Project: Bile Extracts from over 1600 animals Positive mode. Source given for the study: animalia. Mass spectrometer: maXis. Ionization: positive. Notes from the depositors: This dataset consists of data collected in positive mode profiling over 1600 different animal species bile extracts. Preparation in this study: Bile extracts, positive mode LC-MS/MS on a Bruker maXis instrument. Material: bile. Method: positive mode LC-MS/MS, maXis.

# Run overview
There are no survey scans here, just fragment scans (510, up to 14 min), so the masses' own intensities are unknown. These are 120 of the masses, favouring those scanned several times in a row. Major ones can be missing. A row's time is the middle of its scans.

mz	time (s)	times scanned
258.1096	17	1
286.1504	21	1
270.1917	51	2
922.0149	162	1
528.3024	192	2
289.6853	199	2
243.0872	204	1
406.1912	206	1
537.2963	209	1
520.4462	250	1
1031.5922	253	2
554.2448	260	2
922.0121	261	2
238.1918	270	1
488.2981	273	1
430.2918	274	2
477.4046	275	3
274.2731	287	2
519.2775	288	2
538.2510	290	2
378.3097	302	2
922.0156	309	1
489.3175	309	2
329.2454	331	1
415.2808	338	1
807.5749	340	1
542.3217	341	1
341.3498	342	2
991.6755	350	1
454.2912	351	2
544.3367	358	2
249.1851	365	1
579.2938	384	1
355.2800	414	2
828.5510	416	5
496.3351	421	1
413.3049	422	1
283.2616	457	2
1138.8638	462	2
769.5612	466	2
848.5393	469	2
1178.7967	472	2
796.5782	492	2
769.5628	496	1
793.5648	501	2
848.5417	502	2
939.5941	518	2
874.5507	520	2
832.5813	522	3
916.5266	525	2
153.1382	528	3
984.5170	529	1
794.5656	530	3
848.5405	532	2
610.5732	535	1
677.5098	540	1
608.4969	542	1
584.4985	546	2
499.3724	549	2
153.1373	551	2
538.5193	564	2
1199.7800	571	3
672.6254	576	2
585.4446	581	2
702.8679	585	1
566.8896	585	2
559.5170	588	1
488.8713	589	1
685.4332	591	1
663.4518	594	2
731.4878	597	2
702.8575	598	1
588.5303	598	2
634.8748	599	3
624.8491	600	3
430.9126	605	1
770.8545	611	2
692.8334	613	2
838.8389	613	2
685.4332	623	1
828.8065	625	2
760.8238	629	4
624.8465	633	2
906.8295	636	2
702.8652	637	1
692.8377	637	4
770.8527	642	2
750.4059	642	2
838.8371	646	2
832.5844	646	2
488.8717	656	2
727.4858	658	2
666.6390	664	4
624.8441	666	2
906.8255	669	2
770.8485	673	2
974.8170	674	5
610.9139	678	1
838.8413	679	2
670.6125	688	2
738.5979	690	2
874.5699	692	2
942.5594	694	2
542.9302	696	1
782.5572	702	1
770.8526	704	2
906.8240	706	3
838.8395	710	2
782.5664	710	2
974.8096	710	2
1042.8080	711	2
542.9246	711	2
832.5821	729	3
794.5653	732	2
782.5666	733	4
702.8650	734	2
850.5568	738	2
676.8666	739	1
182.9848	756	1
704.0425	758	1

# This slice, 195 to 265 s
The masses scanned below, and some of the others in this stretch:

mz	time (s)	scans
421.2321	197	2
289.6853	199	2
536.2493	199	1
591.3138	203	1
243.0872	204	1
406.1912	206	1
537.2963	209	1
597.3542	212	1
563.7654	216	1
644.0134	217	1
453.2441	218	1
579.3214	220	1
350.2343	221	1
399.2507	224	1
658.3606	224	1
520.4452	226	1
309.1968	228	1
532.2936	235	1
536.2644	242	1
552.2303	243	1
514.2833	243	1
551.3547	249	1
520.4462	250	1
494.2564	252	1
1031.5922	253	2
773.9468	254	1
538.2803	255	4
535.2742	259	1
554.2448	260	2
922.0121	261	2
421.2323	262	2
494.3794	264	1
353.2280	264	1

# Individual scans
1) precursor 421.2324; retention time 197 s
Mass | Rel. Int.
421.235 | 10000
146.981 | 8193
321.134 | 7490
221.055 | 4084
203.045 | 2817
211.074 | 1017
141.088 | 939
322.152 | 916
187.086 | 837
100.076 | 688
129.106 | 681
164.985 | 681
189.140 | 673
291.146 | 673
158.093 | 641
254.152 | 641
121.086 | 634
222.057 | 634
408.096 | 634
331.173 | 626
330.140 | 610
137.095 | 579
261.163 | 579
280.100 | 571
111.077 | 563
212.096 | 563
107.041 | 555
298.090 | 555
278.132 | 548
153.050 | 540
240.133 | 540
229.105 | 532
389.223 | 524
Likely Tri(butoxyethyl)phosphate, CCCCOCCOP(=O)(OCCOCCCC)OCCOCCCC (C18H39O7P, [M+Na]+). Likely class: Organic phosphoric acids and derivatives.
Possible structures for C18H39O7P [M+Na]+ (probability): Tri(butoxyethyl)phosphate, CCCCOCCOP(=O)(OCCOCCCC)OCCOCCCC (0.81); tris[2-(2-methylpropoxy)ethyl] phosphate, CC(C)COCCOP(=O)(OCCOCC(C)C)OCCOCC(C)C (0.07); none of these (0.12)
Peak formulas, by exact mass: 421.235 = precursor; 261.163 = C13H26O3P+; 146.981 = C2H5NaO4P+; 141.088 = C6H14NaO2+; 121.086 = C5H13O3+; 111.077 = C5H12NaO+

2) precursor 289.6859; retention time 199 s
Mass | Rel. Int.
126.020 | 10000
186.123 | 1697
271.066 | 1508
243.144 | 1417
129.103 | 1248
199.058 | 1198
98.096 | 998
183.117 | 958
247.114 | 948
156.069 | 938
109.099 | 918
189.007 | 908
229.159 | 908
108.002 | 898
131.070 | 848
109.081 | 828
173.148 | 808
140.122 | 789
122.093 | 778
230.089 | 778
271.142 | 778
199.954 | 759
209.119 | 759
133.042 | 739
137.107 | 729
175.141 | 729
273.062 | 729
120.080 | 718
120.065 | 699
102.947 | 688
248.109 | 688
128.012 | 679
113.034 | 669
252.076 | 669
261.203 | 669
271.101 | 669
Unknown.

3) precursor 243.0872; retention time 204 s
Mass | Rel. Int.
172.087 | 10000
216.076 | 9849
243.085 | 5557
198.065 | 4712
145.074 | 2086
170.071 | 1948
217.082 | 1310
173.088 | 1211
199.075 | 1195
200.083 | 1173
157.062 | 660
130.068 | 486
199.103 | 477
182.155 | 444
Putatively lumichrome (C12H10N4O2, [M+H]+): O=c1[nH]c(=O)[nH]c2nc3cc(C)c(C)cc3nc12. (Organoheterocyclic compounds > Pteridines and derivatives).
Peak formulas, by exact mass: 243.085 = precursor; 216.076 = C11H10N3O2+ (loss of HCN); 200.083 = C11H10N3O+ (loss of HNCO); 198.065 = C11H8N3O+ (loss of CH3NO); 172.087 = C10H10N3+ (loss of C2HNO2); 170.071 = C10H8N3+ (loss of C2H3NO2); 145.074 = C9H9N2+ (loss of C3H2N2O2)

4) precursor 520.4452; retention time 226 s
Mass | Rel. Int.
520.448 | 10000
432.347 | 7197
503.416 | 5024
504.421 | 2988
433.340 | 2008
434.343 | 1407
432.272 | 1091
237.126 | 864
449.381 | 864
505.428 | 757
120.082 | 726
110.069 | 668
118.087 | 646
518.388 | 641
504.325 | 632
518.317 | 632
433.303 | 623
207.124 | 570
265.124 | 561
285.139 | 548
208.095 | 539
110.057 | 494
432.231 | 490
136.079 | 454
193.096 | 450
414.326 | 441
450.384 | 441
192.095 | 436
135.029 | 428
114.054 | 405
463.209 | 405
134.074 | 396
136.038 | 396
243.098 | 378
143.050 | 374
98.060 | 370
Losses from the precursor: NH3 to 503.416. Fragments with one fitting formula: 118.087 C5H12NO2+.

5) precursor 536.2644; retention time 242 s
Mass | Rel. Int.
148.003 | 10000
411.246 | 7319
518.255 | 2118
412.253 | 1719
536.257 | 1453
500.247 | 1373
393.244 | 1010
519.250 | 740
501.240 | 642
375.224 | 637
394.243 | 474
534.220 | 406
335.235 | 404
[M+Na]+ of C26H43NO7S; a weak lead is CC(CCC(=O)NCCS(=O)(=O)O)C1CCC2C3C(O)CC4CC(O)CCC4(C)C3CC(=O)C12C or something close to it. Likely class: Steroids and steroid derivatives.
Peak formulas, by exact mass: 518.255 = C26H41NNaO6S+ (loss of H2O); 412.253 = C22H38NO4S+; 411.246 = C24H36NaO4+; 394.243 = C22H36NO3S+

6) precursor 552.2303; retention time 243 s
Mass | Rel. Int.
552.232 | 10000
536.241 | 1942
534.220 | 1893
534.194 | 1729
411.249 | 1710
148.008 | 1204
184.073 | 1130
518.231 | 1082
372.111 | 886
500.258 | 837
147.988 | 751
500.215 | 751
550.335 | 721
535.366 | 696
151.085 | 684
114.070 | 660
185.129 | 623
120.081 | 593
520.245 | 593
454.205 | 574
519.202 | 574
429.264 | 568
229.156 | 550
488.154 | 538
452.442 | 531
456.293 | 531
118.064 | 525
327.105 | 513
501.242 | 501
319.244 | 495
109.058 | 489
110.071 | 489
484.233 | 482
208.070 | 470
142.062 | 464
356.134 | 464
Losses from the precursor: H2O to 534.220. Fragments with one fitting formula: 120.081 C8H10N+. Possible markers: 120.081 (phenylalanine immonium).

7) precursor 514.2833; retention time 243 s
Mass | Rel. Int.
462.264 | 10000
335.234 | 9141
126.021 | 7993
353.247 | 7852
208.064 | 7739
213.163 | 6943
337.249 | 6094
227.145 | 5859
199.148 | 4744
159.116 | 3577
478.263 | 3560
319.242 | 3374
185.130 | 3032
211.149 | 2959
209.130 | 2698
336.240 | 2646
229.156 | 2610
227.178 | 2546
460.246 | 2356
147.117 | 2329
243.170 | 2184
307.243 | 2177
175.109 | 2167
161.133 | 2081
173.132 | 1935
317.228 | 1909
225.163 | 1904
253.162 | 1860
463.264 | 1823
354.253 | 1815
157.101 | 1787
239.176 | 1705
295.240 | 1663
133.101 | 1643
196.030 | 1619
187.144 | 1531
Elutes with scan 5, and together they fit one molecule, C26H43NO7S, as [M+Na]+ there and [M+H]+ here. So this ion is probably C26H44NO7S+.
Peak formulas, by exact mass: 478.263 = C26H40NO5S+ (loss of 2 H2O); 463.264 = C26H39O7+; 337.249 = C24H33O+; 336.240 = C16H34NO6+; 335.234 = C24H31O+; 295.240 = C22H31+; 229.156 = C16H21O+; 227.178 = C17H23+; 225.163 = C17H21+; 213.163 = C16H21+; 209.130 = C16H17+; 208.064 = C7H14NO4S+; 199.148 = C15H19+; 185.130 = C14H17+; 173.132 = C13H17+; 161.133 = C12H17+; 159.116 = C12H15+; 157.101 = C12H13+; 147.117 = C11H15+; 133.101 = C10H13+; 126.021 = C2H8NO3S+

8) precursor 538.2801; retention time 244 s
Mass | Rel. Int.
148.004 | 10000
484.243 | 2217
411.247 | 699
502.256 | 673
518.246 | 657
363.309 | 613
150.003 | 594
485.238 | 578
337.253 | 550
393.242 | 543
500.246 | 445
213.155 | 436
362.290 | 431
Ion C26H45NNaO7S+, likely [M+Na]+ of C26H45NO7S; structure open. Likely class: Steroids and steroid derivatives.
Possible structures for C26H45NO7S [M+Na]+ (probability): taurohyocholic acid, CC(CCC(=O)NCCS(=O)(=O)O)C1CCC2C3C(O)C(O)C4CC(O)CCC4(C)C3CCC12C (0.10); CC(CC(O)C(=O)NCCS(=O)(=O)O)C1CCC2C3C(O)CC4CC(O)CCC4(C)C3CCC12C (0.07); Taurocholic acid, CC(CCC(=O)NCCS(=O)(=O)O)C1CCC2C3C(O)CC4CC(O)CCC4(C)C3CC(O)C12C (0.05); CC(CCC(=O)NCCS(=O)(=O)O)C1CCC2C3(O)CCC4CC(O)CCC4(C)C3CC(O)C12C (0.05); none of these (0.73)
Peak formulas, by exact mass: 150.003 = C3H4NO6+

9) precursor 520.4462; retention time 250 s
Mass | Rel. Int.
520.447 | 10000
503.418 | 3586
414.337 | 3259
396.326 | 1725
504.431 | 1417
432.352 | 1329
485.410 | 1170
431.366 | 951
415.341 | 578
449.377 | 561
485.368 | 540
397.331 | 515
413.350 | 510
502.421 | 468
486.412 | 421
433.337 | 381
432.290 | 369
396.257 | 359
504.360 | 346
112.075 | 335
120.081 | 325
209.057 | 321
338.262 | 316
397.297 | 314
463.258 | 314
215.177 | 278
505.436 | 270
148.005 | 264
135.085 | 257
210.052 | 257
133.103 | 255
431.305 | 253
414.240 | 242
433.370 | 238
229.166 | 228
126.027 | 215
Ion C31H58N3O3+, likely [M+H]+ of C31H57N3O3; structure open.
Peak formulas, by exact mass: 520.447 = precursor; 503.418 = C31H55N2O3+ (loss of NH3); 485.410 = C31H53N2O2+ (loss of H2O + NH3); 433.337 = C26H45N2O3+ (loss of C5H13N); 432.352 = C26H46N3O2+ (loss of C5H12O); 431.366 = C27H47N2O2+ (loss of C4H11NO); 120.081 = C8H10N+; 112.075 = C6H10NO+

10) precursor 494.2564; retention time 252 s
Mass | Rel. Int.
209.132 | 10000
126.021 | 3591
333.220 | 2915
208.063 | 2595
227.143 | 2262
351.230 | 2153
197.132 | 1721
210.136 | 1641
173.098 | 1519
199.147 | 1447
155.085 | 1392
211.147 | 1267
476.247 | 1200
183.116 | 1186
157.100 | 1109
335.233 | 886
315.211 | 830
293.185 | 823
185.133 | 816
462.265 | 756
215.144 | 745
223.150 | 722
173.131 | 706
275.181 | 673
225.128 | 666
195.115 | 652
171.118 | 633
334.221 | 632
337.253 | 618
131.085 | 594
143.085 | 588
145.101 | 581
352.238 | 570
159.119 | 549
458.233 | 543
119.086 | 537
Composition C26H40NO6S+; not identified further. Likely class: Steroids and steroid derivatives.
Possible structures (probability): CC(CCC(=O)NCCS(=O)(=O)O)C1CCC2C3C(O)CC4=CC(=O)CCC4(C)C3CC(O)C12C as [M+H-H2O]+ (in silico) (0.12); CC(CCC(=O)NCCS(=O)(=O)O)C1CCC2C3C=CC4=CC(=O)CCC4(C)C3CC(O)C12C as [M+H]+ (in silico) (0.09); none of these (0.79)
Peak formulas, by exact mass: 476.247 = C26H38NO5S+ (loss of H2O); 458.233 = C26H36NO4S+ (loss of 2 H2O); 351.230 = C24H31O2+; 335.233 = C24H31O+; 333.220 = C24H29O+; 275.181 = C18H27S+; 223.150 = C14H23S+; 211.147 = C16H19+; 209.132 = C16H17+; 208.063 = C7H14NO4S+; 199.147 = C15H19+; 197.132 = C15H17+; 195.115 = C15H15+; 185.133 = C14H17+; 183.116 = C14H15+; 173.131 = C13H17+; 173.098 = C9H17OS+; 159.119 = C9H19S+; 157.100 = C12H13+; 155.085 = C12H11+; 145.101 = C11H13+; 143.085 = C11H11+; 131.085 = C10H11+; 126.021 = C2H8NO3S+; 119.086 = C9H11+

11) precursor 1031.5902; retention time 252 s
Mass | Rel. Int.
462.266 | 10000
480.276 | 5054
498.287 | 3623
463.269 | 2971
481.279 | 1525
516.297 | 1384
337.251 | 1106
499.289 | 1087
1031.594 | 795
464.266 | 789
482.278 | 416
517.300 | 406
Composition C52H91N2O14S2+; not identified further. Likely class: Steroids and steroid derivatives.

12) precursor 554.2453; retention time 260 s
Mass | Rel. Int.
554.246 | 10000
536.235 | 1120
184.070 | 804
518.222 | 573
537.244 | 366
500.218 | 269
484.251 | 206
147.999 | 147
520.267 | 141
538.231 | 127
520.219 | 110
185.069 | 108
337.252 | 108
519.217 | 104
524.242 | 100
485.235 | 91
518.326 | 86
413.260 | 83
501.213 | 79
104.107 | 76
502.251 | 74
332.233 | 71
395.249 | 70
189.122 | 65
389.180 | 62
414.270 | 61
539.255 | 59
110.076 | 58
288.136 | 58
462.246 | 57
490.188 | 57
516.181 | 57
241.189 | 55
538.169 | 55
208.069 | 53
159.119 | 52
Losses from the precursor: H2O to 536.235, 2 H2O to 518.222. Fragments with one fitting formula: 104.107 C5H14NO+. Formula candidates: C30H34F2N3O5+ 0.17; C29H36N3O8+ 0.12.

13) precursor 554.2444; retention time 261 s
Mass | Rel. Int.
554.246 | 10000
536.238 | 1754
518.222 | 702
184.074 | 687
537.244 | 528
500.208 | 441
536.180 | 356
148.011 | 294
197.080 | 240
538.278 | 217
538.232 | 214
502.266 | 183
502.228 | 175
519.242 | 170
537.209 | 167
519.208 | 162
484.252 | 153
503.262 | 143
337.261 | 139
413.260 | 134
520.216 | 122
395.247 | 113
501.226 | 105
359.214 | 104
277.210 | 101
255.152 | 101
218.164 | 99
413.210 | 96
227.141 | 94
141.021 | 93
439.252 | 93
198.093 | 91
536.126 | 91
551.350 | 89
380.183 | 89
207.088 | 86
Losses from the precursor: H2O to 536.238, 2 H2O to 518.222.

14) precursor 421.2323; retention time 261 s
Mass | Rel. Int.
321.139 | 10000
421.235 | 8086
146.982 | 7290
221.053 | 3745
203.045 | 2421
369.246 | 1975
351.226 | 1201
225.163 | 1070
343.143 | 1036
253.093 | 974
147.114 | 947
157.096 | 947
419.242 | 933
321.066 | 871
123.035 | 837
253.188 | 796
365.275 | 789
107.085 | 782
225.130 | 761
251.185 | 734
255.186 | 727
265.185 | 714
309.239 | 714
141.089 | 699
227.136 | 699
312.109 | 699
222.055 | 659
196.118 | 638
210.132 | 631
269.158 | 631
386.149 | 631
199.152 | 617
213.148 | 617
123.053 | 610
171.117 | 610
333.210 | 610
Composition C18H39NaO7P+; not identified further.

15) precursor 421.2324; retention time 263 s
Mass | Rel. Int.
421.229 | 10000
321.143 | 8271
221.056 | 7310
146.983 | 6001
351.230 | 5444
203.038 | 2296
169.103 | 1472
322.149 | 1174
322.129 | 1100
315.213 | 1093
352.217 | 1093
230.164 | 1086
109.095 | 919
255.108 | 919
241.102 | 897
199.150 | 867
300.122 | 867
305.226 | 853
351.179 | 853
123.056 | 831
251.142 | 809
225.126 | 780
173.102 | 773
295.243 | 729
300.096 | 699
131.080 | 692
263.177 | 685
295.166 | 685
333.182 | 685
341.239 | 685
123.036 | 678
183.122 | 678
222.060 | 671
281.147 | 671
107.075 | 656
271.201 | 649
Likely Tri(butoxyethyl)phosphate, CCCCOCCOP(=O)(OCCOCCCC)OCCOCCCC (C18H39O7P, [M+Na]+). Likely class: Organic phosphoric acids and derivatives.
Possible structures for C18H39O7P [M+Na]+ (probability): Tri(butoxyethyl)phosphate, CCCCOCCOP(=O)(OCCOCCCC)OCCOCCCC (0.82); none of these (0.18)
Peak formulas, by exact mass: 421.229 = precursor; 351.230 = C17H36O5P+ (loss of CH3NaO2); 321.143 = C12H27NaO6P+; 305.226 = C16H34O3P+; 295.166 = C13H28O5P+; 263.177 = C13H28O3P+; 251.142 = C11H24O4P+; 146.983 = C4H4O4P+

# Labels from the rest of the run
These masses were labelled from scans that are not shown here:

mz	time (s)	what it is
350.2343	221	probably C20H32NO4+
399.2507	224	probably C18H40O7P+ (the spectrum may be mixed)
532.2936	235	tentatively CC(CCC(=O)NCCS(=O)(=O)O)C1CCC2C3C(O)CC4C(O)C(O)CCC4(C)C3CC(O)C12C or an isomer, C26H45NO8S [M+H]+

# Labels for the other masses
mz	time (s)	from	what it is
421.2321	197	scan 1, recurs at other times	likely Tri(butoxyethyl)phosphate, C18H39O7P [M+Na]+, usually a lab contaminant (perhaps background, or a peak's tail)
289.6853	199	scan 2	unlabelled
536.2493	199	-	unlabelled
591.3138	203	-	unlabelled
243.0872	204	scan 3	putatively lumichrome, C12H10N4O2 [M+H]+
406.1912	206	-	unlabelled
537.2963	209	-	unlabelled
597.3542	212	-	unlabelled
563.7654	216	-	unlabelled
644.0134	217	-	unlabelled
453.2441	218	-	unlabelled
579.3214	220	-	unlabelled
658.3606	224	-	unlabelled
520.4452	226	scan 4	unlabelled
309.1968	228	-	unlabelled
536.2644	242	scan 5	tentatively CC(CCC(=O)NCCS(=O)(=O)O)C1CCC2C3C(O)CC4CC(O)CCC4(C)C3CC(=O)C12C or an isomer, C26H43NO7S [M+Na]+
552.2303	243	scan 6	unlabelled
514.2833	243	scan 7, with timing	probably [M+H]+ of the molecule that gives 536.2644 (C26H43NO7S)
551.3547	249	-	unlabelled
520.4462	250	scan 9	probably C31H57N3O3 [M+H]+
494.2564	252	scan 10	C26H40NO6S+
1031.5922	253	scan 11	C52H91N2O14S2+
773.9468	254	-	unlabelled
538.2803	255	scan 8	probably C26H45NO7S [M+Na]+
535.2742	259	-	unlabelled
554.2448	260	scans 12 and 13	unlabelled
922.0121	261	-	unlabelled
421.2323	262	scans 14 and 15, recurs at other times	likely Tri(butoxyethyl)phosphate, C18H39O7P [M+Na]+, usually a lab contaminant (perhaps background, or a peak's tail)
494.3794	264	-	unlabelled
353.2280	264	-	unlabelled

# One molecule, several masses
- At 242 s, 2 masses probably come from one molecule, tentatively CC(CCC(=O)NCCS(=O)(=O)O)C1CCC2C3C(O)CC4CC(O)CCC4(C)C3CC(=O)C12C or an isomer (C26H43NO7S): 536.2644 [M+Na]+ and 514.2833 [M+H]+.